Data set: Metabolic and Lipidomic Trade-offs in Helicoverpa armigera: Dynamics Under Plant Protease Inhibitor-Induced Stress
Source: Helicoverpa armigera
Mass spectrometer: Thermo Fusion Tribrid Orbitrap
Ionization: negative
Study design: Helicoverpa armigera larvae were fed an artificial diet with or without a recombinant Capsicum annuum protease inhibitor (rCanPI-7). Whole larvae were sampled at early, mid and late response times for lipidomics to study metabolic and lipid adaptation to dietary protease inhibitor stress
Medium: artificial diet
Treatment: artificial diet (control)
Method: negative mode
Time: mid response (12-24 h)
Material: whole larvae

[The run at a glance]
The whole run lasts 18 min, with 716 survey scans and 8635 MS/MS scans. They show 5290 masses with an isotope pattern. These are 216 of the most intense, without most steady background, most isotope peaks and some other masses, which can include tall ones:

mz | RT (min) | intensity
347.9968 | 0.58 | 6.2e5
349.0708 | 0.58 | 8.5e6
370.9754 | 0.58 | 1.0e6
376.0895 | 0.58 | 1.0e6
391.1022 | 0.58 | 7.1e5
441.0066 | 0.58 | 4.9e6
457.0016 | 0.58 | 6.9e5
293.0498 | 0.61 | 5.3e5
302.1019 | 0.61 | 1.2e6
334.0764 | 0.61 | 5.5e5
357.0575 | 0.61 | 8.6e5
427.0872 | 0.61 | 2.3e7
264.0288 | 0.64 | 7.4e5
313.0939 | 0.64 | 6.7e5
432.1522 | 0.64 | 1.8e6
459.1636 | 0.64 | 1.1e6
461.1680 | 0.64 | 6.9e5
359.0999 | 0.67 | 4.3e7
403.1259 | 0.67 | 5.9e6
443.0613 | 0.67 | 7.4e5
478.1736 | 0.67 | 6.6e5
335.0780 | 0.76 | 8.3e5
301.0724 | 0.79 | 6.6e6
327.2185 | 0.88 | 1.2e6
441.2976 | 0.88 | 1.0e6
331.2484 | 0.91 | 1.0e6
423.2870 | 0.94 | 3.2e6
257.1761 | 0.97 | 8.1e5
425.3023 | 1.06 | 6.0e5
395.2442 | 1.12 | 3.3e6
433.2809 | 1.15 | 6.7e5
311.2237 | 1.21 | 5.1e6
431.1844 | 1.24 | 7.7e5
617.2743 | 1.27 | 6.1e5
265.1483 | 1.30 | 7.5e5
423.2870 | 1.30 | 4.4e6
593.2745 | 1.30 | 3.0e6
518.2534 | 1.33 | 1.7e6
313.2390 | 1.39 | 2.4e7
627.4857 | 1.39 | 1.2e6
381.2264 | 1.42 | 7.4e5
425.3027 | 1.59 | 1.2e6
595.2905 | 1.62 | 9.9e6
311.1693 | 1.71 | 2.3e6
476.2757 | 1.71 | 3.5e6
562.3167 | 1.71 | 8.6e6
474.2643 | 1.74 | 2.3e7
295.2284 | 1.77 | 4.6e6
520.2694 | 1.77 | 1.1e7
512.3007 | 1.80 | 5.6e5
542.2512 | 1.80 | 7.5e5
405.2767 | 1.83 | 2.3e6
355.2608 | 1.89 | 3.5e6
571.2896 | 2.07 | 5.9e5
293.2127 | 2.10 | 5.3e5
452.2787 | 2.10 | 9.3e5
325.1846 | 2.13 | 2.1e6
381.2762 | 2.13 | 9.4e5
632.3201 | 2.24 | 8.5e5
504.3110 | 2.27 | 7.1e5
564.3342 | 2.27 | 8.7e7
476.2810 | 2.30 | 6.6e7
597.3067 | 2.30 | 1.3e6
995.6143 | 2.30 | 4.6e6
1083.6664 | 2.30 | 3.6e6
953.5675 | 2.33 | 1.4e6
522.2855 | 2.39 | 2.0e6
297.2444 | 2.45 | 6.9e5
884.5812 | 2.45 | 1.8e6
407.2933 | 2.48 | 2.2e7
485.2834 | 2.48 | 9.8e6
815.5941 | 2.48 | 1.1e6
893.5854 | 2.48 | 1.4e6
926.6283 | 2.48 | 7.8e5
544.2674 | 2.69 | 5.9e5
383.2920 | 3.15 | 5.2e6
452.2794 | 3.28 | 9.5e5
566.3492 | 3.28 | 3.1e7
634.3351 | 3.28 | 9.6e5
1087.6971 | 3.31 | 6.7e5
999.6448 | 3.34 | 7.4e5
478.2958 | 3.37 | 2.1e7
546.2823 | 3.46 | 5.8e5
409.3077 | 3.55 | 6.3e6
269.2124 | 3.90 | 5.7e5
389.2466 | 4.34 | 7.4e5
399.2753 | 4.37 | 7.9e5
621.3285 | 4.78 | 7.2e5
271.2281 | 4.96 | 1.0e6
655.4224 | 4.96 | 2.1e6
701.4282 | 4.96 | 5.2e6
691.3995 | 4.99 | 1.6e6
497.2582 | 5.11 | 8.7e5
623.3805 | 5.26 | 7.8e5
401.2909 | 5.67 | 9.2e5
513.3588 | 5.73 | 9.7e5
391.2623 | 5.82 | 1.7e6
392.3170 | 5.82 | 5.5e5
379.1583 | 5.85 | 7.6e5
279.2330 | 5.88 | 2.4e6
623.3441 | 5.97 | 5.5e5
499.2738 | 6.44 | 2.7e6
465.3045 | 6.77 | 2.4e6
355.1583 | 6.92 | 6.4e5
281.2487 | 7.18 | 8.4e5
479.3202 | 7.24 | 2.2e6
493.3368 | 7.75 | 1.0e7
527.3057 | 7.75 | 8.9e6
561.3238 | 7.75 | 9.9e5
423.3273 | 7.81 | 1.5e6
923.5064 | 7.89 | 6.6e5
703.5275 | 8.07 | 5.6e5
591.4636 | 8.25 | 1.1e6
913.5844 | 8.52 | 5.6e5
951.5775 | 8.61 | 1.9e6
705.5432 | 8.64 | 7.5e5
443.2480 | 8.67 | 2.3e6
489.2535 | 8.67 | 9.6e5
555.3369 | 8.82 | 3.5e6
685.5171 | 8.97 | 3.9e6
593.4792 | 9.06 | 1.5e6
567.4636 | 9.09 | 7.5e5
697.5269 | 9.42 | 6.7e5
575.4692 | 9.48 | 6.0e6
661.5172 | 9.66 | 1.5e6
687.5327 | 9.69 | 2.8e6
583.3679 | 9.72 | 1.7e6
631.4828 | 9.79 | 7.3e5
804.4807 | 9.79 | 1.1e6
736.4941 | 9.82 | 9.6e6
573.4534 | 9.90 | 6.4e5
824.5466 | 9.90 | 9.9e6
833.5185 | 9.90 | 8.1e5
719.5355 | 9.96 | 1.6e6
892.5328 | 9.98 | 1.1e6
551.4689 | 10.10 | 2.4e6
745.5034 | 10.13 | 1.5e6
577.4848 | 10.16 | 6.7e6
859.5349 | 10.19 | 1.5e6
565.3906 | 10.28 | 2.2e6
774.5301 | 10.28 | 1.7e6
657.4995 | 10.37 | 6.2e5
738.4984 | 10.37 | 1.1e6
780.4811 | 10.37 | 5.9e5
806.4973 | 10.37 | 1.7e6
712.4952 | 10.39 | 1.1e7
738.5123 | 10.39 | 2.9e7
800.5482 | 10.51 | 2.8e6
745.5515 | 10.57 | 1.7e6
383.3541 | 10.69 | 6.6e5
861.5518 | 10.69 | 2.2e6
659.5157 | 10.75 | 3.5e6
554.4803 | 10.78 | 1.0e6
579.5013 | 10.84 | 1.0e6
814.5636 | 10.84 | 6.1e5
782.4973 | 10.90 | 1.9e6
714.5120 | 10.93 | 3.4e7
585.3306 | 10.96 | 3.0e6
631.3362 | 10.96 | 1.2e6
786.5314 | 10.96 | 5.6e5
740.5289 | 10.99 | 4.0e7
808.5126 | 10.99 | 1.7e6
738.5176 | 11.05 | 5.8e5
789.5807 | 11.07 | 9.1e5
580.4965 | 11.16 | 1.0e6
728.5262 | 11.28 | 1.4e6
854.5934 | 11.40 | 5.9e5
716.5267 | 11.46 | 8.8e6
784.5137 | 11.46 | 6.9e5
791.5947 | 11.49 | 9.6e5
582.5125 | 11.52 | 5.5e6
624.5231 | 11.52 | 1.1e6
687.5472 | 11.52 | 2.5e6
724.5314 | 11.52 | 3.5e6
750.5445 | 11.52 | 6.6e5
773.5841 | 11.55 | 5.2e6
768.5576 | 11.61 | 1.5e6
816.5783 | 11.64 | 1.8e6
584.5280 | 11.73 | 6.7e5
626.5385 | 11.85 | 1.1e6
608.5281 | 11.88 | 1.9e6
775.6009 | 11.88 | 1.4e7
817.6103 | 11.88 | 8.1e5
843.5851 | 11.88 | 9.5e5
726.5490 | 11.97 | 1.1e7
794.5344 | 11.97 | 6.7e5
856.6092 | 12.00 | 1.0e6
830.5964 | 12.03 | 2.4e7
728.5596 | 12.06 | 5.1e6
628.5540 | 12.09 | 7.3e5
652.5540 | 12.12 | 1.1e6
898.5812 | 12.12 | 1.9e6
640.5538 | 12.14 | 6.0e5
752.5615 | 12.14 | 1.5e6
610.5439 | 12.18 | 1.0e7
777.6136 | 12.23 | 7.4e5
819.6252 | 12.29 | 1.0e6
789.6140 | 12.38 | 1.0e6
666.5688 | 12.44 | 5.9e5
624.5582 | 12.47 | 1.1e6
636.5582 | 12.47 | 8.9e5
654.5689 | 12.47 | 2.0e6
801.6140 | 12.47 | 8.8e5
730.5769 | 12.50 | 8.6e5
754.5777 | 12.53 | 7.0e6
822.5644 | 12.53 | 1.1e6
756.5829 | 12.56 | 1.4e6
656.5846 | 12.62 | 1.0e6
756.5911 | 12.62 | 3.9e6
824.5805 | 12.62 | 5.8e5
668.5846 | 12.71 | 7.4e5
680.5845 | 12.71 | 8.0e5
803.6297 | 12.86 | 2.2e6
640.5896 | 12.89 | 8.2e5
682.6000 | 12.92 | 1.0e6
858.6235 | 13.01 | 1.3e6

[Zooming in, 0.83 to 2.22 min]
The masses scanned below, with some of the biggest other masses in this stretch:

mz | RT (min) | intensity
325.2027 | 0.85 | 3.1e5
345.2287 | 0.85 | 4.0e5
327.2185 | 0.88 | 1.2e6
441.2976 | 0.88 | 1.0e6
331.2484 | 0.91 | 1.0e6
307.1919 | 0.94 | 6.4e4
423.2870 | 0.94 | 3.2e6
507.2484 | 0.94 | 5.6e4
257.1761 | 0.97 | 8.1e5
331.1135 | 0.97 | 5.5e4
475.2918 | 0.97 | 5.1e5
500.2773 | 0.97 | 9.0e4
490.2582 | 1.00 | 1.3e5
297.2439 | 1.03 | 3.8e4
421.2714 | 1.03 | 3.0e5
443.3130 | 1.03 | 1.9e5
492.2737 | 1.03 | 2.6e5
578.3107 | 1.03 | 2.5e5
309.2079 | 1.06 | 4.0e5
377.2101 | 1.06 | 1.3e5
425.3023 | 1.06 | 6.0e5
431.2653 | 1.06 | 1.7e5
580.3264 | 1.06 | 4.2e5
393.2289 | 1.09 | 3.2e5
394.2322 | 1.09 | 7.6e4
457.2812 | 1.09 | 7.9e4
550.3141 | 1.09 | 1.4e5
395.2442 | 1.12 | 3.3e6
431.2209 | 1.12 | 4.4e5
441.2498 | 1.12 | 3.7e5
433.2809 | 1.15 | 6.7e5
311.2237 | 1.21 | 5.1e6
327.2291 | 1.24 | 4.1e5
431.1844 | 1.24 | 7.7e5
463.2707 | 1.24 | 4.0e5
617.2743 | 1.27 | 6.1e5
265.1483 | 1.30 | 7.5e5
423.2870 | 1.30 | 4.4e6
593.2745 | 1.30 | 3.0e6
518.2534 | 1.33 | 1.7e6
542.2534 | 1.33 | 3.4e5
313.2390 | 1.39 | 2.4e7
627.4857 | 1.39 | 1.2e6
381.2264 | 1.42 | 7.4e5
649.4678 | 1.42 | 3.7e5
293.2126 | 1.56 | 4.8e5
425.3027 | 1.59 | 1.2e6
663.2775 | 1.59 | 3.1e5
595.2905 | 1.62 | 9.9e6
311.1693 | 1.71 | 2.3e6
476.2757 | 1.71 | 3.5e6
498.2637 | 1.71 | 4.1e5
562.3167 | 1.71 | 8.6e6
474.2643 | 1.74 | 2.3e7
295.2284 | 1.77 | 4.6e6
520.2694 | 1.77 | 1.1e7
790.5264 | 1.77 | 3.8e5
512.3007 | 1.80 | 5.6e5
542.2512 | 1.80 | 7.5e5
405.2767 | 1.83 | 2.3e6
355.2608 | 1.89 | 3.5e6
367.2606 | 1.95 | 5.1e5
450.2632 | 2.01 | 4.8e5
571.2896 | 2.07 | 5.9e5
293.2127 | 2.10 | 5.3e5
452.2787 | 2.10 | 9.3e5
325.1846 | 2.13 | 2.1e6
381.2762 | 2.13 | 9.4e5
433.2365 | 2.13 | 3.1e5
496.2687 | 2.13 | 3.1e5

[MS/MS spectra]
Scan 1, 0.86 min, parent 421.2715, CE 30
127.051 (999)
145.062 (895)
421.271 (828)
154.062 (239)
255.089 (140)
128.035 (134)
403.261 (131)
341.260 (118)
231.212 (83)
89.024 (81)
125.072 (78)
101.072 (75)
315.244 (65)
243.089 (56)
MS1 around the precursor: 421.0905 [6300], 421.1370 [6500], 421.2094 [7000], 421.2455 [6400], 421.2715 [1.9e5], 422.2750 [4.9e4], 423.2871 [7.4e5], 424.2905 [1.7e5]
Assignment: C23H37N2O5-; most likely C23H38N2O5 as [M-H]-. No structure assigned. Class: Carboxylic acids and derivatives.
Peak formulas, by exact mass:
- 89.024 C3H5O3-
- 101.072 C4H9N2O-
- 125.072 C6H9N2O-
- 127.051 C5H7N2O2-
- 128.035 C5H6NO3-
- 145.062 C5H9N2O3-
- 231.212 C17H27-
- 315.244 C20H31N2O-
- 341.260 C22H33N2O- (CH4O4 lost)
- 403.261 C23H35N2O4- (H2O lost)
- 421.271 precursor

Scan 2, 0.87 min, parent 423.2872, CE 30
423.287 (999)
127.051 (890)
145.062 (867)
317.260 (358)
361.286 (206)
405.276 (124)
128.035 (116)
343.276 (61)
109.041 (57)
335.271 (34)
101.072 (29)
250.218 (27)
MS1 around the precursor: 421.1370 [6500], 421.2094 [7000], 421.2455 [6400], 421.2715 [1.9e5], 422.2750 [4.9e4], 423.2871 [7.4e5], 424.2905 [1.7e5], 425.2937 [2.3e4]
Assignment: C23H39N2O5-; most likely C23H40N2O5 as [M-H]-. No structure assigned. Class: Carboxylic acids and derivatives.
Peak formulas, by exact mass:
- 109.041 C5H5N2O-
- 127.051 C5H7N2O2-
- 128.035 C5H6NO3-
- 145.062 C5H9N2O3-
- 317.260 C20H33N2O-
- 343.276 C22H35N2O- (CH4O4 lost)
- 361.286 C22H37N2O2- (CH2O3 lost)
- 405.276 C23H37N2O4- (H2O lost)
- 423.287 precursor

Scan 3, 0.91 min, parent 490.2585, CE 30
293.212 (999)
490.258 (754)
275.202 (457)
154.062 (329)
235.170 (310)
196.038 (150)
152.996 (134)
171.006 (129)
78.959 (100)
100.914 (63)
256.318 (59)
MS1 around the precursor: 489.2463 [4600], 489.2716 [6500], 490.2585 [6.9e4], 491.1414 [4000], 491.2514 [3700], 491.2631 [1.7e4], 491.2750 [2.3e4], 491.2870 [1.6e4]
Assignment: Ion formula C23H41NO8P-; adduct and structure open. Class: Glycerophospholipids.
Peak formulas, by exact mass:
- 78.959 O3P-
- 152.996 C3H6O5P-
- 171.006 C3H8O6P-
- 196.038 C5H11NO5P-
- 235.170 C15H23O2-
- 275.202 C18H27O2-
- 293.212 C18H29O3-
- 490.258 precursor

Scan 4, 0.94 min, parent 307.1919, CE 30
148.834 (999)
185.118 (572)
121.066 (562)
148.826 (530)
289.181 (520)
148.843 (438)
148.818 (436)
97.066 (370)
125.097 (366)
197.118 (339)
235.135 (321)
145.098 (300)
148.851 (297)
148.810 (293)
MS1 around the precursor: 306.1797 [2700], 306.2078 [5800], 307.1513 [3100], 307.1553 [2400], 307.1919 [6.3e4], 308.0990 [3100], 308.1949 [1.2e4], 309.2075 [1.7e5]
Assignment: Ion formula C18H27O4-; adduct and structure open. Some main peaks are unassigned, so the spectrum may be mixed.

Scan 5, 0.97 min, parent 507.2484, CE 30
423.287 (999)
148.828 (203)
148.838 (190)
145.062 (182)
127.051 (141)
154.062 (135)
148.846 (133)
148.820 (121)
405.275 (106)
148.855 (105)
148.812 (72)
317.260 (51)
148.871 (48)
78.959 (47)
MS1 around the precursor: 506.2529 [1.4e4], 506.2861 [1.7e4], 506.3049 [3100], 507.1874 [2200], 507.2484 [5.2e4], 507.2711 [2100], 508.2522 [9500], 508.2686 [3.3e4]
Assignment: Formula: undetermined. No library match.

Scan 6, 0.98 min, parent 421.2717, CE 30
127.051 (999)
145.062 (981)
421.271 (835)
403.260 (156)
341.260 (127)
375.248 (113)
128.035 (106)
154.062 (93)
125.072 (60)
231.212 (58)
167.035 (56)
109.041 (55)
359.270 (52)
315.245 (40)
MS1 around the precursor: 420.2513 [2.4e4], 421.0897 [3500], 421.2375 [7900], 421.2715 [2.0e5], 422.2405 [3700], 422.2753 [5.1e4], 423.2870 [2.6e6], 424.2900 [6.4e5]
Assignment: C23H37N2O5-; most likely C23H38N2O5 as [M-H]-. No structure assigned. Class: Carboxylic acids and derivatives.
Peak formulas, by exact mass:
- 109.041 C5H5N2O-
- 125.072 C6H9N2O-
- 127.051 C5H7N2O2-
- 128.035 C5H6NO3-
- 145.062 C5H9N2O3-
- 167.035 C8H7O4-
- 231.212 C17H27-
- 315.245 C20H31N2O-
- 341.260 C22H33N2O- (CH4O4 lost)
- 359.270 C22H35N2O2- (CH2O3 lost)
- 403.260 C23H35N2O4- (H2O lost)
- 421.271 precursor

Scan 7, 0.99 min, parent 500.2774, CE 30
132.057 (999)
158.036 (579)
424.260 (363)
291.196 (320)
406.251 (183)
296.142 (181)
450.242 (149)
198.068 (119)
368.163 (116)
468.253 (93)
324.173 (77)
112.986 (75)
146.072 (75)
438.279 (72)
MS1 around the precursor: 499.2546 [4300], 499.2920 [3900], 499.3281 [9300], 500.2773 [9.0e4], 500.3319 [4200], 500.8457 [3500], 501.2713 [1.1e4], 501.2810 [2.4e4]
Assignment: Best ion formula, uncertain: C26H43ClNO6-. This ion alone may not settle the call.

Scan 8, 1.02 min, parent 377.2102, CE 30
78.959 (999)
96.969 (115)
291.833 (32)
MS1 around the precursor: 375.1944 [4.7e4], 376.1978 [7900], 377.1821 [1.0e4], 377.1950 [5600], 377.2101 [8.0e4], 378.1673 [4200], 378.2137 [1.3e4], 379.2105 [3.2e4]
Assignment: Best ion formula, uncertain: C18H34O6P-.
Structure candidates for C18H35O6P [M-H]-, most likely first:
- 12-phosphonooxy-(9E)-octadecenoate, CCCCCCC(CC=CCCCCCCCC(=O)O)OP(=O)(O)O (0.20)
- 18-phosphonooxyoctadec-10-enoic acid, O=C(O)CCCCCCCCC=CCCCCCCCOP(=O)(O)O (0.03)
- not listed (0.77)
Peak formulas, by exact mass:
- 78.959 O3P-
- 96.969 H2O4P-

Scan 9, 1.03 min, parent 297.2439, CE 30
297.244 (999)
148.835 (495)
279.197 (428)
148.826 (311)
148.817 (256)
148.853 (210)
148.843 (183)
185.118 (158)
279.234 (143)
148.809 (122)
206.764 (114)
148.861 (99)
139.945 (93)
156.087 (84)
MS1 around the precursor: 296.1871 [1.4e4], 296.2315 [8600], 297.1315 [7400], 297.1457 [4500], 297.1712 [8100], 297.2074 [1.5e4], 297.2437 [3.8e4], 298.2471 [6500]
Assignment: Best ion formula, uncertain: C18H33O3-. This ion alone may not settle the call. Some main peaks are unassigned, so the spectrum may be mixed. The spectrum may be mixed.

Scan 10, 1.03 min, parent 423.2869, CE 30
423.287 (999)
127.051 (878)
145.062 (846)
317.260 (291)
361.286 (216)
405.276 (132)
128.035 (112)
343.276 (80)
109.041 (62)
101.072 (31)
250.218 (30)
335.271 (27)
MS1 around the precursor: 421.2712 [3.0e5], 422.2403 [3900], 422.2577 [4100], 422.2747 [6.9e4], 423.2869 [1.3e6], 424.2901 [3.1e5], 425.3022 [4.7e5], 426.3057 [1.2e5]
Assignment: Ion formula C23H39N2O5-; adduct and structure open. Class: Carboxylic acids and derivatives.
Peak formulas, by exact mass:
- 109.041 C5H5N2O-
- 127.051 C5H7N2O2-
- 128.035 C5H6NO3-
- 145.062 C5H9N2O3-
- 317.260 C20H33N2O-
- 343.276 C22H35N2O- (CH4O4 lost)
- 361.286 C22H37N2O2- (CH2O3 lost)
- 405.276 C23H37N2O4- (H2O lost)
- 423.287 precursor

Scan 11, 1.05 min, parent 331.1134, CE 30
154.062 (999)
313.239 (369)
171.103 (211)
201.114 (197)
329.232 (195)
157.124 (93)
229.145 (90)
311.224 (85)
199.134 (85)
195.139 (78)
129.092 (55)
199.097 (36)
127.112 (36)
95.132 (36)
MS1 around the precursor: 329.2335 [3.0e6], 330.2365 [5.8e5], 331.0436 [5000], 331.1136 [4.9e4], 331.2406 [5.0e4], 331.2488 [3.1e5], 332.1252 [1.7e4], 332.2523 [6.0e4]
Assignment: Formula: undetermined. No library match. The spectrum may be mixed.

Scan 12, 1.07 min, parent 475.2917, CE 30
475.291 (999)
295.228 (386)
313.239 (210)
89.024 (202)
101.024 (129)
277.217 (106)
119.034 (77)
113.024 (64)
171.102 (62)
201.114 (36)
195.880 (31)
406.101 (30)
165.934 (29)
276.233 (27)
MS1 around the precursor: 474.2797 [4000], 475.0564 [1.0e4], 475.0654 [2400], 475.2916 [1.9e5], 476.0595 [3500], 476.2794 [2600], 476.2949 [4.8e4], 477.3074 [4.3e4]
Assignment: C24H43O9-; most likely C24H44O9 as [M-H]-. No structure assigned. Class: Fatty Acyls.
Structure candidates for C24H44O9 [M-H]-, most likely first:
- CCCCCC=CCC(OC1OC(CO)C(O)C(O)C1O)C(O)CCCCCCCC(=O)O (in silico) (0.07)
- CCCCCC=CCC(O)C(CCCCCCCC(=O)O)OC1OC(CO)C(O)C(O)C1O (in silico) (0.03)
- not listed (0.90)
Peak formulas, by exact mass:
- 89.024 C3H5O3-
- 101.024 C4H5O3-
- 113.024 C5H5O3-
- 119.034 C4H7O4-
- 171.102 C9H15O3-
- 201.114 C10H17O4-
- 277.217 C18H29O2-
- 295.228 C18H31O3-
- 313.239 C18H33O4-
- 475.291 precursor

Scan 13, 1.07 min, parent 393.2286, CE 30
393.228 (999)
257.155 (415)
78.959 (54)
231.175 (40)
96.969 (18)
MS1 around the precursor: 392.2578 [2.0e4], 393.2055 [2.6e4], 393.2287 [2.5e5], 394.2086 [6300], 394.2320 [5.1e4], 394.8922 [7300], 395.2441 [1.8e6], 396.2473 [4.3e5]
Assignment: Best ion formula, uncertain: C22H33O6-.
Peak formulas, by exact mass:
- 231.175 C16H23O-
- 257.155 C17H21O2-
- 393.228 precursor

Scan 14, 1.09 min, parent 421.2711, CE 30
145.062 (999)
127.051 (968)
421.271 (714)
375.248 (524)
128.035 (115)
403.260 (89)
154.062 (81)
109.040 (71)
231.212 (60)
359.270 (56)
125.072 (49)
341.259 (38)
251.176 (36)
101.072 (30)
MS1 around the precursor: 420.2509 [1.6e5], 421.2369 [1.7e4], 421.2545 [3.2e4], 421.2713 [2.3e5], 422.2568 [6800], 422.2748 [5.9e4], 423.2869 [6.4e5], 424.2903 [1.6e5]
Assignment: C23H37N2O5-; most likely C23H38N2O5 as [M-H]-. No structure assigned. Class: Carboxylic acids and derivatives.
Peak formulas, by exact mass:
- 109.040 C5H5N2O-
- 125.072 C6H9N2O-
- 127.051 C5H7N2O2-
- 128.035 C5H6NO3-
- 145.062 C5H9N2O3-
- 231.212 C17H27-
- 359.270 C22H35N2O2- (CH2O3 lost)
- 403.260 C23H35N2O4- (H2O lost)
- 421.271 precursor

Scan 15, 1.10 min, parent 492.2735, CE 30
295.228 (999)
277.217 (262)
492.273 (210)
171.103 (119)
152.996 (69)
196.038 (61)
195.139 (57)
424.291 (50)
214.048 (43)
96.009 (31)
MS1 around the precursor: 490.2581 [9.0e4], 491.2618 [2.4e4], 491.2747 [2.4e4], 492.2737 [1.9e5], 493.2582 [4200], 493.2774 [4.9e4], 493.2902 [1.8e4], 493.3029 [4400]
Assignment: Tentatively the lipid LPE 18:2;O (C23H44NO8P, [M-H]-).
Peak formulas, by exact mass:
- 152.996 C3H6O5P-
- 171.103 C9H15O3-
- 195.139 C12H19O2-
- 196.038 C5H11NO5P-
- 214.048 C5H13NO6P-
- 277.217 C18H29O2-
- 295.228 C18H31O3-
- 492.273 precursor

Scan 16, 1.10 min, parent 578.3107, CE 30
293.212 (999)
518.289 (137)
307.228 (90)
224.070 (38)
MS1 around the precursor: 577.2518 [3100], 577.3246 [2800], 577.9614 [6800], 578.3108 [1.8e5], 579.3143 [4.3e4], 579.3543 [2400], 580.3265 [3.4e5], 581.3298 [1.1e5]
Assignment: Ion formula C27H49NO10P-; adduct and structure open. Class: Glycerophospholipids.
Peak formulas, by exact mass:
- 293.212 C18H29O3-
- 307.228 C19H31O3-
- 518.289 C25H45NO8P- (C2H4O2 lost)

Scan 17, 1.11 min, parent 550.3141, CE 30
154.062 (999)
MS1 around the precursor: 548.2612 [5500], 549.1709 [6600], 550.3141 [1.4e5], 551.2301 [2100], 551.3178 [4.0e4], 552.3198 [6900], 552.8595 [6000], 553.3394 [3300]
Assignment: Best ion formula, uncertain: C26H49NO9P-. This ion alone may not settle the call.

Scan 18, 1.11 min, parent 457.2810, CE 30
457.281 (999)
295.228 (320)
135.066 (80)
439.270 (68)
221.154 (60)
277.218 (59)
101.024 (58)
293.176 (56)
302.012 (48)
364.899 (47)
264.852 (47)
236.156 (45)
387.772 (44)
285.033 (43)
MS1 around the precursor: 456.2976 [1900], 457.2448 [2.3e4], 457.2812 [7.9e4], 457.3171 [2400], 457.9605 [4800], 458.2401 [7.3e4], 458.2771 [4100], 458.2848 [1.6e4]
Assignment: Best ion formula, uncertain: C24H41O8-.
Structure candidates for C24H42O8 [M-H]-, most likely first:
- O=C(O)CCCCCCCC=CCC=CCCCCCOC1OC(CO)C(O)C(O)C1O (0.39)
- not listed (0.61)
Peak formulas, by exact mass:
- 101.024 C4H5O3-
- 135.066 C5H11O4-
- 221.154 C14H21O2-
- 277.218 C18H29O2-
- 293.176 C17H25O4-
- 295.228 C18H31O3-
- 439.270 C24H39O7- (H2O lost)
- 457.281 precursor

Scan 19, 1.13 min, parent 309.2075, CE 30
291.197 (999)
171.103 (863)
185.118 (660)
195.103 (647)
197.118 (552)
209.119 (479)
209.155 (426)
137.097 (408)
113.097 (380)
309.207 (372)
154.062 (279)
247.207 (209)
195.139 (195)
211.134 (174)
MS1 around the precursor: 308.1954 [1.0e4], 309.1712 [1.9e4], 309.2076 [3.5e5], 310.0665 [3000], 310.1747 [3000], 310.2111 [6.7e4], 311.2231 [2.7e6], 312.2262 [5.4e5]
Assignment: Ion formula C18H29O4-; adduct and structure open.
Peak formulas, by exact mass:
- 113.097 C7H13O-
- 137.097 C9H13O-
- 171.103 C9H15O3-
- 185.118 C10H17O3-
- 195.103 C11H15O3-
- 195.139 C12H19O2-
- 197.118 C11H17O3-
- 209.119 C12H17O3-
- 209.155 C13H21O2-
- 211.134 C12H19O3- (C6H10O lost)
- 247.207 C17H27O- (CH2O3 lost)
- 291.197 C18H27O3- (H2O lost)
- 309.207 precursor

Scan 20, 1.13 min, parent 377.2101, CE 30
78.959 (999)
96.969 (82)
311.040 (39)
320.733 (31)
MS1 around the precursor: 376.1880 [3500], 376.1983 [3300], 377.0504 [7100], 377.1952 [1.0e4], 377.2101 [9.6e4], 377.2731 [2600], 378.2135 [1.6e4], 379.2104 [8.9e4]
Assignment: C18H34O6P-; most likely C18H35O6P as [M-H]-. No structure assigned.
Structure candidates for C18H35O6P [M-H]-, most likely first:
- 12-phosphonooxy-(9E)-octadecenoate, CCCCCCC(CC=CCCCCCCCC(=O)O)OP(=O)(O)O (0.10)
- phosphono (Z,12R)-12-hydroxyoctadec-9-enoate, CCCCCCC(O)CC=CCCCCCCCC(=O)OP(=O)(O)O (0.09)
- not listed (0.81)
Peak formulas, by exact mass:
- 78.959 O3P-
- 96.969 H2O4P-

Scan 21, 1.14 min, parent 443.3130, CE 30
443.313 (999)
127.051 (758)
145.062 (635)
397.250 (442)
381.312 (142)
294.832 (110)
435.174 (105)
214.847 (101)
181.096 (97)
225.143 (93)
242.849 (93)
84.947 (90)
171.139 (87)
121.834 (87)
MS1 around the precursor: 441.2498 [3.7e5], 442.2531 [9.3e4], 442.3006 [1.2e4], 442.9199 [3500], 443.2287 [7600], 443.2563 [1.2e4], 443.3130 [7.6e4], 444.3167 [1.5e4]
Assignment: Ion formula C23H43N2O6-; adduct and structure open. This ion alone may not settle the call.
Peak formulas, by exact mass:
- 127.051 C5H7N2O2-
- 145.062 C5H9N2O3-
- 171.139 C10H19O2-
- 381.312 C22H41N2O3- (CH2O3 lost)
- 443.313 precursor

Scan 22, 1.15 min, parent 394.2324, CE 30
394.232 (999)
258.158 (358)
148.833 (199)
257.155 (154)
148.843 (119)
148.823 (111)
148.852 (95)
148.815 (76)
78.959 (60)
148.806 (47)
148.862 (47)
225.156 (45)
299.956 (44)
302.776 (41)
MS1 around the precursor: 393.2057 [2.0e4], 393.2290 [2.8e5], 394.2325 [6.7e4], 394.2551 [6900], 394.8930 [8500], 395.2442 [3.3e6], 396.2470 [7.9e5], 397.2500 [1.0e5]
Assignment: Ion formula C22H33O6-; adduct and structure open. What was isolated is the M+1 isotope of that ion.

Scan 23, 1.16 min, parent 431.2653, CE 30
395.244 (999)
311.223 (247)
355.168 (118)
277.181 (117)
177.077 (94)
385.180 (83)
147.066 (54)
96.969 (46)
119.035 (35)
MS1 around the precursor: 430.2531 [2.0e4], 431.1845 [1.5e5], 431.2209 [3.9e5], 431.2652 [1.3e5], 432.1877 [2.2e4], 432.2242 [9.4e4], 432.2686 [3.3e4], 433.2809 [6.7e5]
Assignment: Best ion formula, uncertain: C22H39O8-. This scan alone may not settle the call. The spectrum may be mixed.
Peak formulas, by exact mass:
- 147.066 C6H11O4-
- 177.077 C7H13O5-
- 311.223 C18H31O4-
- 395.244 C22H35O6- (2 H2O lost)

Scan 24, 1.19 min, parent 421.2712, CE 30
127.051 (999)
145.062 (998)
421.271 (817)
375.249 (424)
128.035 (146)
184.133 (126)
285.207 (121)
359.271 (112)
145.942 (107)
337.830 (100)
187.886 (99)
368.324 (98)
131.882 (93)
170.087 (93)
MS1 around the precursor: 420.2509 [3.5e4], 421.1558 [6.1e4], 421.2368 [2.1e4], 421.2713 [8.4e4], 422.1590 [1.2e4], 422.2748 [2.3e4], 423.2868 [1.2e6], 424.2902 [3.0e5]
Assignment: C23H37N2O5-; most likely C23H38N2O5 as [M-H]-. No structure assigned. Class: Carboxylic acids and derivatives.
Peak formulas, by exact mass:
- 127.051 C5H7N2O2-
- 128.035 C5H6NO3-
- 145.062 C5H9N2O3-
- 285.207 C16H29O4-
- 359.271 C22H35N2O2- (CH2O3 lost)
- 421.271 precursor

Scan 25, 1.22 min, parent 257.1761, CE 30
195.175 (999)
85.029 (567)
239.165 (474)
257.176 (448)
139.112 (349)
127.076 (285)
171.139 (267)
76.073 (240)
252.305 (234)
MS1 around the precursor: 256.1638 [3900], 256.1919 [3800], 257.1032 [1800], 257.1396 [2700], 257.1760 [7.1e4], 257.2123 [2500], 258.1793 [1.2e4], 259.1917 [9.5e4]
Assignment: Ion formula C14H25O4-; adduct and structure open.
Peak formulas, by exact mass:
- 85.029 C4H5O2-
- 127.076 C7H11O2-
- 139.112 C9H15O-
- 171.139 C10H19O2- (C4H6O2 lost)
- 195.175 C13H23O- (CH2O3 lost)
- 239.165 C14H23O3- (H2O lost)
- 257.176 precursor

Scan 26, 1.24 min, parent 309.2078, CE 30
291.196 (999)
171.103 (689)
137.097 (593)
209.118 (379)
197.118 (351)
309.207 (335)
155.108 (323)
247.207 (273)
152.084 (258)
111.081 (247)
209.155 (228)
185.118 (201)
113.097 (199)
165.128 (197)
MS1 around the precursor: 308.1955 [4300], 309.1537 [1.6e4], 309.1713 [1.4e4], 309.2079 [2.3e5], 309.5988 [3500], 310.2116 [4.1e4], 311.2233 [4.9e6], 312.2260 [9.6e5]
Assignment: Ion formula C18H29O4-; adduct and structure open.
Peak formulas, by exact mass:
- 111.081 C7H11O-
- 113.097 C7H13O-
- 137.097 C9H13O-
- 152.084 C9H12O2-•
- 155.108 C9H15O2-
- 165.128 C11H17O-
- 171.103 C9H15O3-
- 185.118 C10H17O3-
- 197.118 C11H17O3-
- 209.118 C12H17O3-
- 209.155 C13H21O2-
- 247.207 C17H27O- (CH2O3 lost)
- 291.196 C18H27O3- (H2O lost)
- 309.207 precursor

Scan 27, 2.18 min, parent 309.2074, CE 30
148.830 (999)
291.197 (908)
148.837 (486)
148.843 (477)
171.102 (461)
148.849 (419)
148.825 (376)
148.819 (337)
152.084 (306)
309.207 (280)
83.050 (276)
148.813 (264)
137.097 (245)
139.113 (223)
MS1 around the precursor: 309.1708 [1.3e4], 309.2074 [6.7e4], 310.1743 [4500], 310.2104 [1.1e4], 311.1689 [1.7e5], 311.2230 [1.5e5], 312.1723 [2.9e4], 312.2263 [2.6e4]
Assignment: Ion formula C18H29O4-; adduct and structure open. This scan alone may not settle the call. Some main peaks are unassigned, so the spectrum may be mixed.

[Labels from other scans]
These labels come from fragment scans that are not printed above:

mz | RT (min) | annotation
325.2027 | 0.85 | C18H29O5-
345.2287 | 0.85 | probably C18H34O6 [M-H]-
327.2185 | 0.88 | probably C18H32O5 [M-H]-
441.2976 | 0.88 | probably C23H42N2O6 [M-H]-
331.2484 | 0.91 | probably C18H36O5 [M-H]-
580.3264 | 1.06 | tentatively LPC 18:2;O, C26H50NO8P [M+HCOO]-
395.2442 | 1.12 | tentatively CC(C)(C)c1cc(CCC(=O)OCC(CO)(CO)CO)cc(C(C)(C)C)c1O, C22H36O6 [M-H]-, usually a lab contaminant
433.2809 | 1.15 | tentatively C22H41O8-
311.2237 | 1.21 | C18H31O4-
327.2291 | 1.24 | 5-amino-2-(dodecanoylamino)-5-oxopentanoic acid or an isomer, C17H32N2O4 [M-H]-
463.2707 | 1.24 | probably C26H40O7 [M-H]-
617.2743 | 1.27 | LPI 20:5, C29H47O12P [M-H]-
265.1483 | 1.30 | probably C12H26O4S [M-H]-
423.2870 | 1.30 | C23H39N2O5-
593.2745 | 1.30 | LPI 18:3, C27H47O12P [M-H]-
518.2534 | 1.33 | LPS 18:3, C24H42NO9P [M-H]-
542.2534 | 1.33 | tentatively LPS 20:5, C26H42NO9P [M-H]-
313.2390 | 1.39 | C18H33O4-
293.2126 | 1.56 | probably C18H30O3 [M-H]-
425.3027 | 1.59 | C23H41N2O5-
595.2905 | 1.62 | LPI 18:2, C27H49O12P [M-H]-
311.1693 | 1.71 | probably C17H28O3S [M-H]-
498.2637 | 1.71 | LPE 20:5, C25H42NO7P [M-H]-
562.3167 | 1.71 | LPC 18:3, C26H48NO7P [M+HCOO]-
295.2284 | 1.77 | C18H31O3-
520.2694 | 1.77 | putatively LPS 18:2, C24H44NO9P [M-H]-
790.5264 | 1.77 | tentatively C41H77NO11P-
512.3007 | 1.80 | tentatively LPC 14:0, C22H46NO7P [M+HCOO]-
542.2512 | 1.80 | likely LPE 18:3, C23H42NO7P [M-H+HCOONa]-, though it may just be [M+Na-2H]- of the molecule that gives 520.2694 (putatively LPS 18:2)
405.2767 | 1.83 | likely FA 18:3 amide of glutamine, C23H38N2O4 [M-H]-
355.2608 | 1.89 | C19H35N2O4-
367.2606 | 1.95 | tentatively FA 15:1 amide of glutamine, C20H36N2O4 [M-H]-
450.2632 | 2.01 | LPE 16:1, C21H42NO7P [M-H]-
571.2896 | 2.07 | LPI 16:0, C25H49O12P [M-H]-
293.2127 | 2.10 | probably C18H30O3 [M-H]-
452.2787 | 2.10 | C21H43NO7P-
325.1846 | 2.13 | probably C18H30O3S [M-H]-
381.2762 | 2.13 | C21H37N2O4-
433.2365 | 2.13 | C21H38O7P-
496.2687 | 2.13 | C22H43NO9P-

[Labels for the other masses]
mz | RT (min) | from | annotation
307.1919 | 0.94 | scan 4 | probably C18H27O4- (the spectrum may be mixed)
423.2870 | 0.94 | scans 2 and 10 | probably C23H40N2O5 [M-H]-
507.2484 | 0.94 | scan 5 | unlabelled
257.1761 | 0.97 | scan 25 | C14H25O4-
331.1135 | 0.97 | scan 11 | unlabelled
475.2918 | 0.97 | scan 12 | probably C24H44O9 [M-H]-
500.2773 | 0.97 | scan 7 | tentatively C26H43ClNO6-
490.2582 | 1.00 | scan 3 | C23H41NO8P-
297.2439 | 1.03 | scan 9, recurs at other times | tentatively C18H33O3- (the spectrum may be mixed) (perhaps background, or a peak's tail)
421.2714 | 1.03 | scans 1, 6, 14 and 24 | probably C23H38N2O5 [M-H]-
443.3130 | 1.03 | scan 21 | probably C23H43N2O6-
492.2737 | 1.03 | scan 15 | tentatively LPE 18:2;O, C23H44NO8P [M-H]-
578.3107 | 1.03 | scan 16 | C27H49NO10P-
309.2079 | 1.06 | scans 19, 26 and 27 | C18H29O4-
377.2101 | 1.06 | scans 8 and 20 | probably C18H35O6P [M-H]-
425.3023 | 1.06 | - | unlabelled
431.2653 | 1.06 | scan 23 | tentatively C22H39O8- (the spectrum may be mixed)
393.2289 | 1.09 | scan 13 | tentatively C22H33O6-
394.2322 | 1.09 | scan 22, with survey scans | probably an isotope peak of 393.2289
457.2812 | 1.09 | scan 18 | tentatively C24H41O8-
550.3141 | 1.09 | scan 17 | tentatively C26H49NO9P-
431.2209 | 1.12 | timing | probably [M+Cl]- of the molecule that gives 395.2442 (C22H36O6), usually a lab contaminant
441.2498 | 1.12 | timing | probably [M+HCOO]- of the molecule that gives 395.2442 (C22H36O6), usually a lab contaminant
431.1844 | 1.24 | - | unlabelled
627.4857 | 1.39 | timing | probably [2M-H]- of the molecule that gives 313.2390 (C18H34O4)
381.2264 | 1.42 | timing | probably [M-H+HCOONa]- of the molecule that gives 313.2390 (C18H34O4)
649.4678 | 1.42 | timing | probably [2M+Na-2H]- of the molecule that gives 313.2390 (C18H34O4)
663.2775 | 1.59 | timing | probably [M-H+HCOONa]- of the molecule that gives 595.2905 (LPI 18:2)
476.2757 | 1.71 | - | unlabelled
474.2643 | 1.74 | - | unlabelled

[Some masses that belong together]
- At 1.12 min, 3 masses probably come from one molecule, tentatively CC(C)(C)c1cc(CCC(=O)OCC(CO)(CO)CO)cc(C(C)(C)C)c1O (C22H36O6), usually a lab contaminant: 395.2442 [M-H]-, 441.2498 [M+HCOO]- and 431.2209 [M+Cl]-.
- At 1.39 min, 4 masses probably come from one molecule, C18H34O4: 313.2390 [M-H]-, 381.2264 [M-H+HCOONa]-, 627.4857 [2M-H]- and 649.4678 [2M+Na-2H]-.
- At 1.62 min, 2 masses probably come from one molecule, LPI 18:2 (C27H49O12P): 595.2905 [M-H]- and 663.2775 [M-H+HCOONa]-.